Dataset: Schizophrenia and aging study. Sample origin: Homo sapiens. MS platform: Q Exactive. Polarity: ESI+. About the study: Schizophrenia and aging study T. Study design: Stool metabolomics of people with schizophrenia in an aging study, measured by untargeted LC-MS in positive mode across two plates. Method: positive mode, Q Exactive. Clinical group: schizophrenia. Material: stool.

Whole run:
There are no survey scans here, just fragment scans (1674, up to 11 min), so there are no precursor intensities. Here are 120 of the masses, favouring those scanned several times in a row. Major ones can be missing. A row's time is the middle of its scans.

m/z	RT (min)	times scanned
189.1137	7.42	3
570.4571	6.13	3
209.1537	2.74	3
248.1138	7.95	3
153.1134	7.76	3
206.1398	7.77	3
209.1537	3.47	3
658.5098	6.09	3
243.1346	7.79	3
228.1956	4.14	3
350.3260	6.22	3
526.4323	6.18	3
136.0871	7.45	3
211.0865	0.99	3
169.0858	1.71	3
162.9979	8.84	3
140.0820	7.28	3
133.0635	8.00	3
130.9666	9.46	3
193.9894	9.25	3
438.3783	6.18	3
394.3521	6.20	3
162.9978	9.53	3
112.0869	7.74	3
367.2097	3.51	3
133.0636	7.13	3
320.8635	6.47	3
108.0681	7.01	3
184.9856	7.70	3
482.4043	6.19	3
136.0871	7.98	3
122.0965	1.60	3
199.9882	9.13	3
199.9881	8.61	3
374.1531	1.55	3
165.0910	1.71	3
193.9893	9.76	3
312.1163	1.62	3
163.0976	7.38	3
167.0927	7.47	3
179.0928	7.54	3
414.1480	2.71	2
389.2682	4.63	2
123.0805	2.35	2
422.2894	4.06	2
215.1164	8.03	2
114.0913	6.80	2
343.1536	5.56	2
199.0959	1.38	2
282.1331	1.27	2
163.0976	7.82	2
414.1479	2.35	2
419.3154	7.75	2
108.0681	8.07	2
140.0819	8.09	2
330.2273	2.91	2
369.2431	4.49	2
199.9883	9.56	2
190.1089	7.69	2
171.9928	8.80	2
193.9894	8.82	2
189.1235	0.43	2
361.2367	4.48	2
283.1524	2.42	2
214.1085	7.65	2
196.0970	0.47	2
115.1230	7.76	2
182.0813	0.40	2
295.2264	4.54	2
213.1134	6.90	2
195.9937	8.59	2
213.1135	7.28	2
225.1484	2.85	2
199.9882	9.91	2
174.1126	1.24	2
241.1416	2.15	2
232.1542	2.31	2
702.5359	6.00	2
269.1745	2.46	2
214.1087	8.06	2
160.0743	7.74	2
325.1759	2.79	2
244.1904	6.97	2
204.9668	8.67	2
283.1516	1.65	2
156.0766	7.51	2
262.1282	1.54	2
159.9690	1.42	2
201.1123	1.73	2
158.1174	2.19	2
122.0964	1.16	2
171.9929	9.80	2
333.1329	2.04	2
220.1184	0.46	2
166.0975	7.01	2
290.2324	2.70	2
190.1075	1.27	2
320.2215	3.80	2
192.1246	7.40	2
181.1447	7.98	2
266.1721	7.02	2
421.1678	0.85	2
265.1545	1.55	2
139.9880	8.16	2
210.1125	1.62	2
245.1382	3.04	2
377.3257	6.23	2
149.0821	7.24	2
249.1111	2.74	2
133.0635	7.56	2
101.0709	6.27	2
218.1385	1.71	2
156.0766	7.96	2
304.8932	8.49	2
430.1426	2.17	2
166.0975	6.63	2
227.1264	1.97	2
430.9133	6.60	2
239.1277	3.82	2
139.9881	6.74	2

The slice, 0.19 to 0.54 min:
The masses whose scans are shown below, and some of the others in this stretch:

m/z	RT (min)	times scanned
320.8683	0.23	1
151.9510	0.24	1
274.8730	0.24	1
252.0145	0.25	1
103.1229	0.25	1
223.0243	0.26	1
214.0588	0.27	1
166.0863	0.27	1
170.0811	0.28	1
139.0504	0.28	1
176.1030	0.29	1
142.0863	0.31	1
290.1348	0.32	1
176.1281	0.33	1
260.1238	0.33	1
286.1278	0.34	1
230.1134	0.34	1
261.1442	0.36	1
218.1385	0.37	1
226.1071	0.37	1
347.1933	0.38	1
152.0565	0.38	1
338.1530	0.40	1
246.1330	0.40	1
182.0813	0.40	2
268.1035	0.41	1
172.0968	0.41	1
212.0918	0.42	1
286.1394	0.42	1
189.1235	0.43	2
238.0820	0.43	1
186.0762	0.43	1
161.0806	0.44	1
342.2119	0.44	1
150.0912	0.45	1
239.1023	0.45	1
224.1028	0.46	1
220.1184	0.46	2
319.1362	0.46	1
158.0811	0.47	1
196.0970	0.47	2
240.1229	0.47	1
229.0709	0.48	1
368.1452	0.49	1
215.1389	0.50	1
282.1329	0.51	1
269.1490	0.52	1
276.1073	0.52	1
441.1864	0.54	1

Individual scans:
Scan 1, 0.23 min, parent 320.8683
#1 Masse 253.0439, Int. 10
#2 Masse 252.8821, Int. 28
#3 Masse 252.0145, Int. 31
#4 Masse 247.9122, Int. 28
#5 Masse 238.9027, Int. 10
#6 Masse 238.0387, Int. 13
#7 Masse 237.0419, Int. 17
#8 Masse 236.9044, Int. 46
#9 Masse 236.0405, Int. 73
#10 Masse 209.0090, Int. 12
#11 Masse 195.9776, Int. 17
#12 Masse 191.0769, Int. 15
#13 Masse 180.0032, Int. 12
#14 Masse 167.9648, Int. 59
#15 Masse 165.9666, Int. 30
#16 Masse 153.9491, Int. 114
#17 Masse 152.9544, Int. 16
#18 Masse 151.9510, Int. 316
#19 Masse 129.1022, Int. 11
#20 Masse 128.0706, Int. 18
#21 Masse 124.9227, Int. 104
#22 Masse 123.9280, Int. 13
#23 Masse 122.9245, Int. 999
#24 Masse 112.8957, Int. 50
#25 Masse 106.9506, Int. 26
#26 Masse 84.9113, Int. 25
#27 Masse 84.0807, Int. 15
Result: Reads as inorganic or metal-containing ion.

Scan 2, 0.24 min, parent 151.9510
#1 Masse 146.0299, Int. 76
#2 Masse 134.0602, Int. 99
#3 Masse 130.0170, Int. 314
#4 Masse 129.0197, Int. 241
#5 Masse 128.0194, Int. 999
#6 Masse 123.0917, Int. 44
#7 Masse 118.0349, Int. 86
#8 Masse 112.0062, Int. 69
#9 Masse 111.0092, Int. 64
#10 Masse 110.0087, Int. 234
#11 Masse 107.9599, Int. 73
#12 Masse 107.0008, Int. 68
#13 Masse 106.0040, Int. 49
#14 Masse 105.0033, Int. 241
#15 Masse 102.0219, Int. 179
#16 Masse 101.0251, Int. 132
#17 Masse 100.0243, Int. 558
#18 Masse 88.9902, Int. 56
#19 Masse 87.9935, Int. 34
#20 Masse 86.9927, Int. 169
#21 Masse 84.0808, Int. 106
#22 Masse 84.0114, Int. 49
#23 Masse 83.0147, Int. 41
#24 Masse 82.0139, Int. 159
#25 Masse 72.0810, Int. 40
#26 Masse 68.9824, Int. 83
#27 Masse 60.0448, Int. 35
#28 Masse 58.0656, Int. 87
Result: No annotation.

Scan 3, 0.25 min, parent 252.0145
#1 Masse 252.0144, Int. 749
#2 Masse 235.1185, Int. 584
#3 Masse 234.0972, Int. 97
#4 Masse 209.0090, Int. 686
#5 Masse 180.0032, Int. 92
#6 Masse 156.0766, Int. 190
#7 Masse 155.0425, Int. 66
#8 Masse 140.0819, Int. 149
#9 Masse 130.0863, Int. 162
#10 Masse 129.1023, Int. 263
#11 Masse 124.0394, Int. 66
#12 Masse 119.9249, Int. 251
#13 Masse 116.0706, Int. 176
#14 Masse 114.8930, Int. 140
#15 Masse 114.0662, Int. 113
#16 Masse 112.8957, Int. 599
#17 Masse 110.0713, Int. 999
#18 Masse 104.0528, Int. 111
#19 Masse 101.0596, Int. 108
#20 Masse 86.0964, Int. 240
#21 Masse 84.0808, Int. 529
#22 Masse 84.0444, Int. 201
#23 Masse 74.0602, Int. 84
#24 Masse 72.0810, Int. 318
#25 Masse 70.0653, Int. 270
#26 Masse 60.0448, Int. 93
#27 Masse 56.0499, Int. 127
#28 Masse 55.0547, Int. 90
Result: Precursor loses HNCO to 209.0090.

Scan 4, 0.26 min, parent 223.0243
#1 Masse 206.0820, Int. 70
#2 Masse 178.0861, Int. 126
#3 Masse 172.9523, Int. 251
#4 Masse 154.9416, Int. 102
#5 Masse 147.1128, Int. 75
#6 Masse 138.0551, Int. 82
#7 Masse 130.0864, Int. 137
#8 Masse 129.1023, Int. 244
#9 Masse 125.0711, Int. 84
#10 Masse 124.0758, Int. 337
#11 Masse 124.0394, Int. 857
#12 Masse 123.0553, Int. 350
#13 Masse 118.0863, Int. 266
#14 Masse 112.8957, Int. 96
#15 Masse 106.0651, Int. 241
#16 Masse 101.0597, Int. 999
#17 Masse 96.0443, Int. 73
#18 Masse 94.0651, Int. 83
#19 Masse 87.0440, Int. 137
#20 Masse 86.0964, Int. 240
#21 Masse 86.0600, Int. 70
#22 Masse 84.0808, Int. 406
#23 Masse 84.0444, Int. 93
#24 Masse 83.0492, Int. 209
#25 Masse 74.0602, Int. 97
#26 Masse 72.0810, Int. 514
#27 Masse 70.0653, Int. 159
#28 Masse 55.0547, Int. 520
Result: Fragments with one fitting formula: 74.0602 C3H8NO+.

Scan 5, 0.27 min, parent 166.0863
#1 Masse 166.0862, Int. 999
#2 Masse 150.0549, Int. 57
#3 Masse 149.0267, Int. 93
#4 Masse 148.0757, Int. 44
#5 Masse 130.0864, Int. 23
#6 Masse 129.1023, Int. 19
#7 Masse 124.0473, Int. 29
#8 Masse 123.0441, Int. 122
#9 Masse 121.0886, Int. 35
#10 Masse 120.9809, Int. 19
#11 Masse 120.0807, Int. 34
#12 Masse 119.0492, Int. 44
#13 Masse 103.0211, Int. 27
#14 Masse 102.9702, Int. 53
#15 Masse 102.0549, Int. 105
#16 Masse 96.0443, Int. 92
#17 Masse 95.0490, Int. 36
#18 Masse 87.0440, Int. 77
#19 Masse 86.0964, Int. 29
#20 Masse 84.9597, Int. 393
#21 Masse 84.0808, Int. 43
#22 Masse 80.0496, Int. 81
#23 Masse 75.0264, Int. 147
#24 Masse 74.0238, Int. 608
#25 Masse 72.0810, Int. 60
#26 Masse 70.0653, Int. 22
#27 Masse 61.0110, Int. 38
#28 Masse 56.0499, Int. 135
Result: Composition C9H12NO2+; not identified further.
Peak assignments:
  56.0499 = C3H6N+
  74.0238 = C2H4NO2+ loss of C7H8
  80.0496 = C5H6N+ loss of C4H6O2
  84.0808 = C5H10N+ loss of C4H2O2
  87.0440 = C4H7O2+ loss of C5H5N
  95.0490 = C6H7O+ loss of C3H5NO
  96.0443 = C5H6NO+ loss of C4H6O
  102.0549 = C4H8NO2+ loss of C5H4
  119.0492 = C8H7O+ loss of CH5NO
  120.0807 = C8H10N+ loss of CH2O2
  123.0441 = C7H7O2+ loss of C2H5N
  148.0757 = C9H10NO+ loss of H2O
  150.0549 = C8H8NO2+ loss of CH4
  166.0862 = C9H12NO2+ (precursor)

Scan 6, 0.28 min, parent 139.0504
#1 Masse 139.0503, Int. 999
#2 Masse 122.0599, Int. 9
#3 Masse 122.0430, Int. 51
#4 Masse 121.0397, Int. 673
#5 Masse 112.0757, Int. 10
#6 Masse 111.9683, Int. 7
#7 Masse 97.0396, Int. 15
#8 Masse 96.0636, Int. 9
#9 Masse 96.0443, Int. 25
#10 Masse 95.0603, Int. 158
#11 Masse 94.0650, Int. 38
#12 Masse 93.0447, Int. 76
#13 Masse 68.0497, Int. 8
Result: [M+H]+ of Urocanic acid (C6H6N2O2); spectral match. O=C(O)C=Cc1c[nH]cn1. (Organoheterocyclic compounds / Azoles).
Peak assignments:
  93.0447 = C5H5N2+ loss of CH2O2
  95.0603 = C5H7N2+ loss of CO2
  97.0396 = C4H5N2O+ loss of C2H2O
  121.0397 = C6H5N2O+ loss of H2O
  139.0503 = C6H7N2O2+ (precursor)

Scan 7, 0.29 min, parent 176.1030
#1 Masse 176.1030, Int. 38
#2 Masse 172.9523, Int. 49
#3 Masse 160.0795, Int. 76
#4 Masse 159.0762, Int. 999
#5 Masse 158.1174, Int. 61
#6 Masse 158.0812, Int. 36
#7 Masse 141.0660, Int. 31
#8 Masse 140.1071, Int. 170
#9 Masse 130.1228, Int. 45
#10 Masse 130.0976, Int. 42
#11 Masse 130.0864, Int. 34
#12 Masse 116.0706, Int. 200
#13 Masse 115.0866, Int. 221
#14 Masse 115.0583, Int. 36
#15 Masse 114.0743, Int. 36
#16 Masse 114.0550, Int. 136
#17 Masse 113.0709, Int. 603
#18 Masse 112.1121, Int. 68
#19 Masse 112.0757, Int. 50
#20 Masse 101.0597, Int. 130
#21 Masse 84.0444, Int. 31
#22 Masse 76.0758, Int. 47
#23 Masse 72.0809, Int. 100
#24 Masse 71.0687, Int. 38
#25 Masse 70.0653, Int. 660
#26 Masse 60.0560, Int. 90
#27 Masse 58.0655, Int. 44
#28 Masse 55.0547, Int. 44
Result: Level 3: C6H13N3O3 | [M+H]+ | Citrulline or isomer | NC(=O)NCCCC(N)C(=O)O. Belongs to Organic acids and derivatives > Carboxylic acids and derivatives.
Peak assignments:
  70.0653 = C4H8N+
  113.0709 = C5H9N2O+ loss of CH5NO2
  114.0550 = C5H8NO2+ loss of CH6N2O
  115.0866 = C5H11N2O+ loss of CH3NO2
  116.0706 = C5H10NO2+ loss of CH4N2O
  130.0976 = C5H12N3O+ loss of CH2O2
  141.0660 = C6H9N2O2+ loss of H2O + NH3
  159.0762 = C6H11N2O3+ loss of NH3
  176.1030 = C6H14N3O3+ (precursor)

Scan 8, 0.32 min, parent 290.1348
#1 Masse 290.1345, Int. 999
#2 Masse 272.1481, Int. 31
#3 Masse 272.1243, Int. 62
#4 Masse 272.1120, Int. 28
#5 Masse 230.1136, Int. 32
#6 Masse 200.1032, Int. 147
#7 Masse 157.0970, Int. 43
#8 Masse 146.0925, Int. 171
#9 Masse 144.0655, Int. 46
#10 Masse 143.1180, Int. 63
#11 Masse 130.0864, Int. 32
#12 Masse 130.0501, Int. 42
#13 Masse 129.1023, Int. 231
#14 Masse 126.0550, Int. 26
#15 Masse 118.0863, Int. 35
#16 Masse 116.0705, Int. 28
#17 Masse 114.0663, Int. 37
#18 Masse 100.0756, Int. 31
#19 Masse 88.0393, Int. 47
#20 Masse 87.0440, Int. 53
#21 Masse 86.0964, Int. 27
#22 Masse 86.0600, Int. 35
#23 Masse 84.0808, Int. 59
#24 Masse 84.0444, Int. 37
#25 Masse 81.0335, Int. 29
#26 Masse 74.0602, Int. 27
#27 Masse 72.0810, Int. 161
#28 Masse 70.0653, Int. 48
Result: Composition C11H20N3O6+; not identified further.
Peak assignments:
  70.0653 = C4H8N+
  72.0810 = C4H10N+
  74.0602 = C3H8NO+
  81.0335 = C5H5O+
  84.0444 = C4H6NO+
  84.0808 = C5H10N+
  86.0600 = C4H8NO+
  86.0964 = C5H12N+
  87.0440 = C4H7O2+
  88.0393 = C3H6NO2+
  100.0756 = C5H10NO+
  114.0663 = C4H8N3O+
  116.0705 = C5H10NO2+
  118.0863 = C5H12NO2+
  126.0550 = C6H8NO2+
  129.1023 = C6H13N2O+
  130.0501 = C5H8NO3+
  130.0864 = C6H12NO2+
  143.1180 = C7H15N2O+
  144.0655 = C6H10NO3+
  146.0925 = C5H12N3O2+
  157.0970 = C7H13N2O2+
  200.1032 = C8H14N3O3+ loss of C3H6O3
  230.1136 = C9H16N3O4+ loss of C2H4O2
  272.1243 = C11H18N3O5+ loss of H2O
  290.1345 = C11H20N3O6+ (precursor)

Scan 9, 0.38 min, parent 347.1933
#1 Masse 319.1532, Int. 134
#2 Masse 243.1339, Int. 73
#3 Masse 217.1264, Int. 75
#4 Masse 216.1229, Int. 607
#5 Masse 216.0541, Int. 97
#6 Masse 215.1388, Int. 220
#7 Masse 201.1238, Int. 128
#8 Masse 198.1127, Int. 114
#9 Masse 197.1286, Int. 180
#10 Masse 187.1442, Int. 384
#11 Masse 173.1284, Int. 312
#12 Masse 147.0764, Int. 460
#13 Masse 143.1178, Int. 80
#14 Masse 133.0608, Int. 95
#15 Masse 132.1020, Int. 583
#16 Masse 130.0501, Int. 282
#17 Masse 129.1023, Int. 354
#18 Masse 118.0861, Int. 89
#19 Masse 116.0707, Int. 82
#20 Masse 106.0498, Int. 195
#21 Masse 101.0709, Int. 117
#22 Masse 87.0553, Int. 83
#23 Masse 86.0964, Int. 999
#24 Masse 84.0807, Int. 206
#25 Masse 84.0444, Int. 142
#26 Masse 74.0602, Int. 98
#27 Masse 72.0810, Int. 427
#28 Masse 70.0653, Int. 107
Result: Likely formula C14H26N4O6 ([M+H]+, ion C14H27N4O6+). Likely class: Polypeptides.
Peak assignments:
  70.0653 = C4H8N+
  72.0810 = C4H10N+
  74.0602 = C3H8NO+
  84.0444 = C4H6NO+
  84.0807 = C5H10N+
  86.0964 = C5H12N+
  87.0553 = C3H7N2O+
  101.0709 = C4H9N2O+
  106.0498 = C3H8NO3+
  116.0707 = C5H10NO2+
  118.0861 = C5H12NO2+
  129.1023 = C6H13N2O+
  130.0501 = C5H8NO3+
  132.1020 = C6H14NO2+
  133.0608 = C4H9N2O3+
  143.1178 = C7H15N2O+
  147.0764 = C5H11N2O3+
  173.1284 = C8H17N2O2+
  187.1442 = C9H19N2O2+
  197.1286 = C10H17N2O2+
  198.1127 = C10H16NO3+
  201.1238 = C9H17N2O3+
  215.1388 = C10H19N2O3+
  216.1229 = C10H18NO4+
  243.1339 = C11H19N2O4+
Possible structures for C14H26N4O6 [M+H]+ (probability):
  Leu-Ser-Gln, CC(C)CC(N)C(=O)NC(CO)C(=O)NC(CCC(N)=O)C(=O)O (0.08)
  Ser-Leu-Gln, CC(C)CC(NC(=O)C(N)CO)C(=O)NC(CCC(N)=O)C(=O)O (0.06)
  none of these (0.86)

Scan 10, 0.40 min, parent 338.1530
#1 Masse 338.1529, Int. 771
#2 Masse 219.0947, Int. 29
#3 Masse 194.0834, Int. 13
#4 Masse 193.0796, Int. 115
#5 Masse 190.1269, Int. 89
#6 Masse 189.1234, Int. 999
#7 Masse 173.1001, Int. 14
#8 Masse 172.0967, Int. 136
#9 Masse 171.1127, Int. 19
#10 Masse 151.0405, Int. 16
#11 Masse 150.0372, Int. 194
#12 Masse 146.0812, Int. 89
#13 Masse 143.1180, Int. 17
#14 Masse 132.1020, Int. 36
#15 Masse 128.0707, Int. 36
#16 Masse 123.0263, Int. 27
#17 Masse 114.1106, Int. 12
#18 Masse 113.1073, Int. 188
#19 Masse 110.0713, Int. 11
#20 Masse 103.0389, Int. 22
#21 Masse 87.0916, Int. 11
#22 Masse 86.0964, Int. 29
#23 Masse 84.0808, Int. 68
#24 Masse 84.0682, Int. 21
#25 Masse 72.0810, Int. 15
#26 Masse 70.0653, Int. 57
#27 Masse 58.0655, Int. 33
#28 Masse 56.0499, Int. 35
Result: Likely formula C16H23N3O3S ([M+H]+, ion C16H24N3O3S+).
Peak assignments:
  70.0653 = C4H8N+
  84.0808 = C5H10N+
  113.1073 = C6H13N2+
  146.0812 = C6H12NO3+
  150.0372 = C8H8NS+
  172.0967 = C8H14NO3+
  189.1234 = C8H17N2O3+
  193.0796 = C10H13N2S+
  338.1529 = C16H24N3O3S+ (precursor)

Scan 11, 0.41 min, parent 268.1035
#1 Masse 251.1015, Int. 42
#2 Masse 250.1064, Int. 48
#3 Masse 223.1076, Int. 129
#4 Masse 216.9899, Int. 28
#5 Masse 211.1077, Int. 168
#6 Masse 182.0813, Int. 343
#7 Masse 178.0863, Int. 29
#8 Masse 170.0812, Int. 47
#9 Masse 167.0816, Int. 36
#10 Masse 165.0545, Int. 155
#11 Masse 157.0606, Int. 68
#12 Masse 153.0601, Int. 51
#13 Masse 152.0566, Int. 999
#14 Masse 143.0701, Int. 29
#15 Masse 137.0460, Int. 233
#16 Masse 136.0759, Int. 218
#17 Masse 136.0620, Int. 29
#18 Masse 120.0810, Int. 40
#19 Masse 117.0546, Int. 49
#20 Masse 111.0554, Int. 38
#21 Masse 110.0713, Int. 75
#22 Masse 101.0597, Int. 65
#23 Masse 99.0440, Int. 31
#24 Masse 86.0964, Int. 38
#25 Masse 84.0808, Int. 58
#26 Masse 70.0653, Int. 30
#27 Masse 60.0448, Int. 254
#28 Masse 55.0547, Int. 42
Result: Likely formula C10H13N5O4 ([M+H]+, ion C10H14N5O4+).
Peak assignments:
  55.0547 = C4H7+
  60.0448 = C2H6NO+
  84.0808 = C5H10N+
  101.0597 = C5H9O2+
  110.0713 = C5H8N3+
  117.0546 = C5H9O3+
  120.0810 = C8H10N+
  136.0759 = C8H10NO+
  137.0460 = C5H5N4O+
  152.0566 = C5H6N5O+
  157.0606 = C6H9N2O3+
  170.0812 = C8H12NO3+ loss of C2H2N4O
Possible structures for C10H13N5O4 [M+H]+ (probability):
  2'-Deoxyguanosine, N=c1nc(O)c2ncn(C3CC(O)C(CO)O3)c2[nH]1 (0.21)
  Nc1nc2nn(C3CC(O)C(CO)O3)cc2c(=O)[nH]1 (0.06)
  O=c1[nH]c(NC2CC(O)C(CO)O2)nc2nc[nH]c12 (0.05)
  none of these (0.68)

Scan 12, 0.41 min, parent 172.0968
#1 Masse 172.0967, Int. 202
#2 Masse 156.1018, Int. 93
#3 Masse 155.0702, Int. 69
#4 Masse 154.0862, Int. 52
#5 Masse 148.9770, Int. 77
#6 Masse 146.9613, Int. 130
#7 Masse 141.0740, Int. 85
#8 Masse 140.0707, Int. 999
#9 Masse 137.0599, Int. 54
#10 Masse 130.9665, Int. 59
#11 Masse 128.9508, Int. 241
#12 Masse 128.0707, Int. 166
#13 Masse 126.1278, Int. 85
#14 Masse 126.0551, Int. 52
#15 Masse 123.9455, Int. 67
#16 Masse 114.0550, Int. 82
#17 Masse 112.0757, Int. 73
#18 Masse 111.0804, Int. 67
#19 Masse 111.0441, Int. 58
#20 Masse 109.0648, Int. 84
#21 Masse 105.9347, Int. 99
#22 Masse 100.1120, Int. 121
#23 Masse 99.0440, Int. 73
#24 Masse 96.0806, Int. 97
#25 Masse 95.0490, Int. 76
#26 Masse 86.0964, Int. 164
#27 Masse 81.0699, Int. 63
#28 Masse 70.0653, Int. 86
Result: Likely formula C8H13NO3 ([M+H]+, ion C8H14NO3+).
Peak assignments:
  70.0653 = C4H8N+
  81.0699 = C6H9+ loss of C2H5NO3
  86.0964 = C5H12N+ loss of C3H2O3
  95.0490 = C6H7O+ loss of C2H7NO2
  96.0806 = C6H10N+ loss of C2H4O3
  99.0440 = C5H7O2+ loss of C3H7NO
  100.1120 = C6H14N+ loss of C2O3
  109.0648 = C7H9O+ loss of CH5NO2
  111.0441 = C6H7O2+ loss of C2H7NO
  111.0804 = C7H11O+ loss of CH3NO2
  112.0757 = C6H10NO+ loss of C2H4O2
  114.0550 = C5H8NO2+ loss of C3H6O
  126.0551 = C6H8NO2+ loss of C2H6O
  128.0707 = C6H10NO2+ loss of C2H4O
  137.0599 = C8H9O2+ loss of H2O + NH3
  140.0707 = C7H10NO2+ loss of CH4O
  154.0862 = C8H12NO2+ loss of H2O
  155.0702 = C8H11O3+ loss of NH3
  172.0967 = C8H14NO3+ (precursor)

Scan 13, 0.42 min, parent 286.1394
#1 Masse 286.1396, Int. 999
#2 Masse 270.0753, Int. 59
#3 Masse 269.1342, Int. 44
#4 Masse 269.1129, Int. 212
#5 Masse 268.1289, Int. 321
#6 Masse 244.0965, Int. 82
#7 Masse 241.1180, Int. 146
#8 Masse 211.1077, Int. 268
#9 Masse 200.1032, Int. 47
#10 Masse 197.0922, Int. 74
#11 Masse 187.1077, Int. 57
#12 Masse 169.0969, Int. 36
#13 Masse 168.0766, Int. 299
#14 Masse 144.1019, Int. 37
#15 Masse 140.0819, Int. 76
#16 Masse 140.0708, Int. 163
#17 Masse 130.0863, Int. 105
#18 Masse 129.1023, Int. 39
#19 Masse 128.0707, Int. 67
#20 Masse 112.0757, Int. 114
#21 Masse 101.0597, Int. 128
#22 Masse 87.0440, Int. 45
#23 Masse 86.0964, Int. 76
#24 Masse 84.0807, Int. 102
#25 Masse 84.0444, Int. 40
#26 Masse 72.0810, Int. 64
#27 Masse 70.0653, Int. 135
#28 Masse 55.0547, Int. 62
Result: Composition C12H20N3O5+; not identified further.
Peak assignments:
  55.0547 = C4H7+
  70.0653 = C4H8N+
  72.0810 = C4H10N+
  84.0444 = C4H6NO+
  84.0807 = C5H10N+
  86.0964 = C5H12N+
  87.0440 = C4H7O2+
  101.0597 = C5H9O2+
  112.0757 = C6H10NO+
  128.0707 = C6H10NO2+
  129.1023 = C6H13N2O+
  130.0863 = C6H12NO2+
  140.0708 = C7H10NO2+
  140.0819 = C6H10N3O+
  144.1019 = C7H14NO2+
  168.0766 = C7H10N3O2+
  169.0969 = C8H13N2O2+
  187.1077 = C8H15N2O3+ loss of C4H5NO2
  197.0922 = C9H13N2O3+ loss of C3H7NO2
  200.1032 = C8H14N3O3+ loss of C4H6O2
  211.1077 = C10H15N2O3+ loss of C2H5NO2
  241.1180 = C11H17N2O4+ loss of CH3NO
  268.1289 = C12H18N3O4+ loss of H2O
  269.1129 = C12H17N2O5+ loss of NH3
  286.1396 = C12H20N3O5+ (precursor)

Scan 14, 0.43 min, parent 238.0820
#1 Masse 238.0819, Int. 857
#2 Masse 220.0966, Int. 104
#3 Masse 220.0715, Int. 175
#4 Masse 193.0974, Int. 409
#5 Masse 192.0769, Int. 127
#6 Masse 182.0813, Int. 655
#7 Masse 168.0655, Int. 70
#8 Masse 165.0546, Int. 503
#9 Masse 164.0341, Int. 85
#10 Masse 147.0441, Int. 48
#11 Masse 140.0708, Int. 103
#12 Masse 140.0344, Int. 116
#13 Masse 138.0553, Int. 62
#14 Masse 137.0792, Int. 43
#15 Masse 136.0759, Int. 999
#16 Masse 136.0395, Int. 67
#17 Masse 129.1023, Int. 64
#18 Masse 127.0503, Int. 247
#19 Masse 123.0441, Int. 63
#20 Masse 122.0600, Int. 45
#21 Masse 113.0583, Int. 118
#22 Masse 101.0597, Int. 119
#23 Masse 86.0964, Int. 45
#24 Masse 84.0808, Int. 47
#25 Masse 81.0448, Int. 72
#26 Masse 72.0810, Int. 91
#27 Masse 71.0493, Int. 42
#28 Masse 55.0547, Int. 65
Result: Composition C10H12N3O4+; not identified further.
Peak assignments:
  55.0547 = C4H7+
  71.0493 = C4H7O+
  81.0448 = C4H5N2+
  101.0597 = C5H9O2+
  122.0600 = C7H8NO+
  123.0441 = C7H7O2+
  127.0503 = C5H7N2O2+
  136.0395 = C7H6NO2+
  136.0759 = C8H10NO+
  138.0553 = C7H8NO2+
  140.0344 = C6H6NO3+ loss of C4H6N2O
  140.0708 = C7H10NO2+ loss of C3H2N2O2
  147.0441 = C9H7O2+ loss of CH5N3O2
  164.0341 = C8H6NO3+ loss of C2H6N2O
  165.0546 = C9H9O3+ loss of CH3N3O
  168.0655 = C8H10NO3+ loss of C2H2N2O
  182.0813 = C9H12NO3+ loss of CN2O
  192.0769 = C9H10N3O2+ loss of CH2O2
  220.0715 = C10H10N3O3+ loss of H2O
  238.0819 = C10H12N3O4+ (precursor)

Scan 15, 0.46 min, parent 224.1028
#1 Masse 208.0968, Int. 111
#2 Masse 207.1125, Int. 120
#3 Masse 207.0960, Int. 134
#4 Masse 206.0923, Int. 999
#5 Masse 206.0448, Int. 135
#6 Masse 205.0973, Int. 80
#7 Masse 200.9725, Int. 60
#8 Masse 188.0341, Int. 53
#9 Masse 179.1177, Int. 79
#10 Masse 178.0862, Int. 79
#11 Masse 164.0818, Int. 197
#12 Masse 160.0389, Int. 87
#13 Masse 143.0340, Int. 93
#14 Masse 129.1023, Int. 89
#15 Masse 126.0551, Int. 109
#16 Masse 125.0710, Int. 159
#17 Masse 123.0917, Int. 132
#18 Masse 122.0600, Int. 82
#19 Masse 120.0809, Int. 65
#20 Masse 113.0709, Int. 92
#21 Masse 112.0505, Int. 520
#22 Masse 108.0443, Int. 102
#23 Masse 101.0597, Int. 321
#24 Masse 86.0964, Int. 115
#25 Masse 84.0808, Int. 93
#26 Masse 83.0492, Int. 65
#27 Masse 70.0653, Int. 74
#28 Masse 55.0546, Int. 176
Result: Likely formula C10H13N3O3 ([M+H]+, ion C10H14N3O3+).
Peak assignments:
  55.0546 = C4H7+
  70.0653 = C4H8N+
  83.0492 = C5H7O+
  84.0808 = C5H10N+
  101.0597 = C5H9O2+
  108.0443 = C6H6NO+
  112.0505 = C4H6N3O+
  113.0709 = C5H9N2O+
  120.0809 = C8H10N+
  122.0600 = C7H8NO+
  123.0917 = C7H11N2+
  125.0710 = C6H9N2O+ loss of C4H5NO2
  126.0551 = C6H8NO2+ loss of C4H6N2O
  160.0389 = C9H6NO2+
  164.0818 = C8H10N3O+ loss of C2H4O2
  206.0923 = C10H12N3O2+ loss of H2O

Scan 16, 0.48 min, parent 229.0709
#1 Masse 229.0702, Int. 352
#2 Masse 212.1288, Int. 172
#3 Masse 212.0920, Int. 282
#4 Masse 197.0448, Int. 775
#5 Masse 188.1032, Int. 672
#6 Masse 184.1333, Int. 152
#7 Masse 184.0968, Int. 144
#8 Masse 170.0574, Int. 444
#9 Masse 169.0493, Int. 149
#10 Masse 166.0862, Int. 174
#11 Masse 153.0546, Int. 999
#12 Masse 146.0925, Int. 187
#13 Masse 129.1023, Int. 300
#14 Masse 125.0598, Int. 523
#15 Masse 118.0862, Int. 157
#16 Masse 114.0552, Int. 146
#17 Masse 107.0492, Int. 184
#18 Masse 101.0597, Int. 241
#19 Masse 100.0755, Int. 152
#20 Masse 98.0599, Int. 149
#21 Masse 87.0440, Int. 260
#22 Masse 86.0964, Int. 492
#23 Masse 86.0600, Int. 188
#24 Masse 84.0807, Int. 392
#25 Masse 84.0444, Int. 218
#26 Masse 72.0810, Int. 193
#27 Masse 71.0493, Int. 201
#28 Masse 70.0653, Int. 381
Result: Precursor loses CH4O to 197.0448, C2H4O2 to 169.0493. Fragments with one fitting formula: 153.0546 C8H9O3+, 146.0925 C5H12N3O2+, 125.0598 C7H9O2+, 107.0492 C7H7O+, 101.0597 C5H9O2+, 98.0599 C5H8NO+, 87.0440 C4H7O2+, 86.0600 C4H8NO+, 84.0444 C4H6NO+, 71.0493 C4H7O+, 70.0653 C4H8N+. Possible markers: 84.0444 (glutamate or glutamine fragment), 70.0653 (proline immonium).

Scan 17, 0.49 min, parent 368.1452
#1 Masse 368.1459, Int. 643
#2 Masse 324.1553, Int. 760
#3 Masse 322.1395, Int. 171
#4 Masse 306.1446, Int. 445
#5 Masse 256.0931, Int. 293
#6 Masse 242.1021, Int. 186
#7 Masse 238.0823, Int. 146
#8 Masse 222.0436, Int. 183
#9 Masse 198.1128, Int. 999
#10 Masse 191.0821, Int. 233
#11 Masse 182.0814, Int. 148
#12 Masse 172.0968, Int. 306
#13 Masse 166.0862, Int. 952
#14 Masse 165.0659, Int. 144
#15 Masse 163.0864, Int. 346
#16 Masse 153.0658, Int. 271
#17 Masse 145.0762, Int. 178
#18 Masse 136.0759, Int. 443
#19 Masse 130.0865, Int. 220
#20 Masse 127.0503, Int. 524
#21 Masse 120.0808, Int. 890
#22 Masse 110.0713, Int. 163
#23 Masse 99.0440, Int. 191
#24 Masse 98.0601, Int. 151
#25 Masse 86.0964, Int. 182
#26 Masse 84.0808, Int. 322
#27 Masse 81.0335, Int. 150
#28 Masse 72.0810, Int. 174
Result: Likely formula C16H21N3O7 ([M+H]+, ion C16H22N3O7+).
Peak assignments:
  72.0810 = C4H10N+
  81.0335 = C5H5O+
  84.0808 = C5H10N+
  86.0964 = C5H12N+
  98.0601 = C5H8NO+
  99.0440 = C5H7O2+
  110.0713 = C5H8N3+
  120.0808 = C8H10N+
  127.0503 = C5H7N2O2+
  130.0865 = C6H12NO2+
  136.0759 = C8H10NO+
  145.0762 = C9H9N2+
  153.0658 = C7H9N2O2+
  163.0864 = C9H11N2O+
  165.0659 = C8H9N2O2+
  166.0862 = C9H12NO2+
  172.0968 = C8H14NO3+
  182.0814 = C9H12NO3+
  191.0821 = C10H11N2O2+
  198.1128 = C10H16NO3+
  238.0823 = C10H12N3O4+
  242.1021 = C11H16NO5+
  256.0931 = C10H14N3O5+
  306.1446 = C15H20N3O4+ loss of CH2O3
  322.1395 = C15H20N3O5+ loss of CH2O2
  324.1553 = C15H22N3O5+ loss of CO2
  368.1459 = C16H22N3O7+ (precursor)

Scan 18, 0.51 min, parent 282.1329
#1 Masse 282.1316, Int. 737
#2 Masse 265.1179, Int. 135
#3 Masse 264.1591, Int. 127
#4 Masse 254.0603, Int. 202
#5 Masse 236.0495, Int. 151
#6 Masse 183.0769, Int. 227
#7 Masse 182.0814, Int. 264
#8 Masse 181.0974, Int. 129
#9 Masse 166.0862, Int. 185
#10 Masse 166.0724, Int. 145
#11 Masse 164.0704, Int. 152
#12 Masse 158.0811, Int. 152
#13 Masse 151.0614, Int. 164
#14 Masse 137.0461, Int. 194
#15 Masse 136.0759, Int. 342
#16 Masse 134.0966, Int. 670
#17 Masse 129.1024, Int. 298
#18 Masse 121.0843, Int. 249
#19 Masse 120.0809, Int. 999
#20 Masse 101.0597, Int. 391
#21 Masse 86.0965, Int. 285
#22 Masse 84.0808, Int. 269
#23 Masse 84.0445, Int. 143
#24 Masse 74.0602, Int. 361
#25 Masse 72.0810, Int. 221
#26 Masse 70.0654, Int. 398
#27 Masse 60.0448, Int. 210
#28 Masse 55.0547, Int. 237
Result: Precursor loses C6H10O4 to 136.0759, C6H10O5 to 120.0809. Formula candidates: C14H20NO5+ 0.83. Top candidate: [M+H]+ of C14H19NO5. Assuming C14H20NO5+: fragments: 182.0814 C9H12NO3+, 166.0862 C9H12NO2+, 164.0704 C9H10NO2+, 158.0811 C7H12NO3+, 136.0759 C8H10NO+, 134.0966 C9H12N+, 120.0809 C8H10N+, 101.0597 C5H9O2+, 86.0965 C5H12N+, 84.0808 C5H10N+, 84.0445 C4H6NO+, 74.0602 C3H8NO+, 72.0810 C4H10N+, 70.0654 C4H8N+, 60.0448 C2H6NO+, 55.0547 C4H7+.

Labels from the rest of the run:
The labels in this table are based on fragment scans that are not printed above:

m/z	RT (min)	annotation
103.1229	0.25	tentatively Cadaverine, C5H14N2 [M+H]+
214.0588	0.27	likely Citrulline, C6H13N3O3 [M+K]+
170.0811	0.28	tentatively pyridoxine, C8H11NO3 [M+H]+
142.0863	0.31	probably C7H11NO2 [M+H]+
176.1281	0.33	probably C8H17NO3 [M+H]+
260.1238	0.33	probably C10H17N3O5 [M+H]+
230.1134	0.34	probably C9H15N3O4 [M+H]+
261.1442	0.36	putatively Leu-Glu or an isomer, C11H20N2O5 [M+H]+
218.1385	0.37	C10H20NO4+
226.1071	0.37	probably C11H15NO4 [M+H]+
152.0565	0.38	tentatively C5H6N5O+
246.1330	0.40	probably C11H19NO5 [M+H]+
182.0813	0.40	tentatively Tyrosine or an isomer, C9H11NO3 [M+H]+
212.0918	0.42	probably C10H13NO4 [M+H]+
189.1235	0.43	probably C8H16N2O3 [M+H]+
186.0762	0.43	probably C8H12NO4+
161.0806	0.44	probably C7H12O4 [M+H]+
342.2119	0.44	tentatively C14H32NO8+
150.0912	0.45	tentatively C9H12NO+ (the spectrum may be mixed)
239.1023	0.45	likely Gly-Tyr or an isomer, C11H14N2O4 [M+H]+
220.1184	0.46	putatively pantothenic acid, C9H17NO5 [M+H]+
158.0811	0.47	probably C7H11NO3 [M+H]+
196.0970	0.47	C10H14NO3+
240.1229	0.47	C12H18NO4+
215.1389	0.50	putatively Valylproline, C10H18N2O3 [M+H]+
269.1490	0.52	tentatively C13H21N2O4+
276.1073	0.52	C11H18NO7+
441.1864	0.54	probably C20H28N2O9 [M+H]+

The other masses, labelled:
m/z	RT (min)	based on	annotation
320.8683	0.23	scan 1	probably an inorganic or metal-containing ion
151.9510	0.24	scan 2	unlabelled
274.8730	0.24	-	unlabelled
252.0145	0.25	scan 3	unlabelled
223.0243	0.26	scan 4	unlabelled
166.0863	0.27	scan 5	C9H12NO2+
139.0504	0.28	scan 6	putatively Urocanic acid, C6H6N2O2 [M+H]+
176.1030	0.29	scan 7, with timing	probably [M+H]+ of the molecule that gives 214.0588 (likely Citrulline)
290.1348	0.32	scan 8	C11H20N3O6+
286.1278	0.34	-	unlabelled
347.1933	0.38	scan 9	probably C14H26N4O6 [M+H]+
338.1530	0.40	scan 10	probably C16H23N3O3S [M+H]+
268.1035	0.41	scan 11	probably C10H13N5O4 [M+H]+
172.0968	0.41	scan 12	probably C8H13NO3 [M+H]+
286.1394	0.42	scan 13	C12H20N3O5+
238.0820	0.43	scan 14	C10H12N3O4+
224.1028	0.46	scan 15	probably C10H13N3O3 [M+H]+
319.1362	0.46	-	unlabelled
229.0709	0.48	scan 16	unlabelled
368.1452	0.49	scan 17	probably C16H21N3O7 [M+H]+
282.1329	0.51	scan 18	unlabelled

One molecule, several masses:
- At 0.27 min, 2 masses probably come from one molecule, likely Citrulline (C6H13N3O3): 214.0588 [M+K]+ and 176.1030 [M+H]+.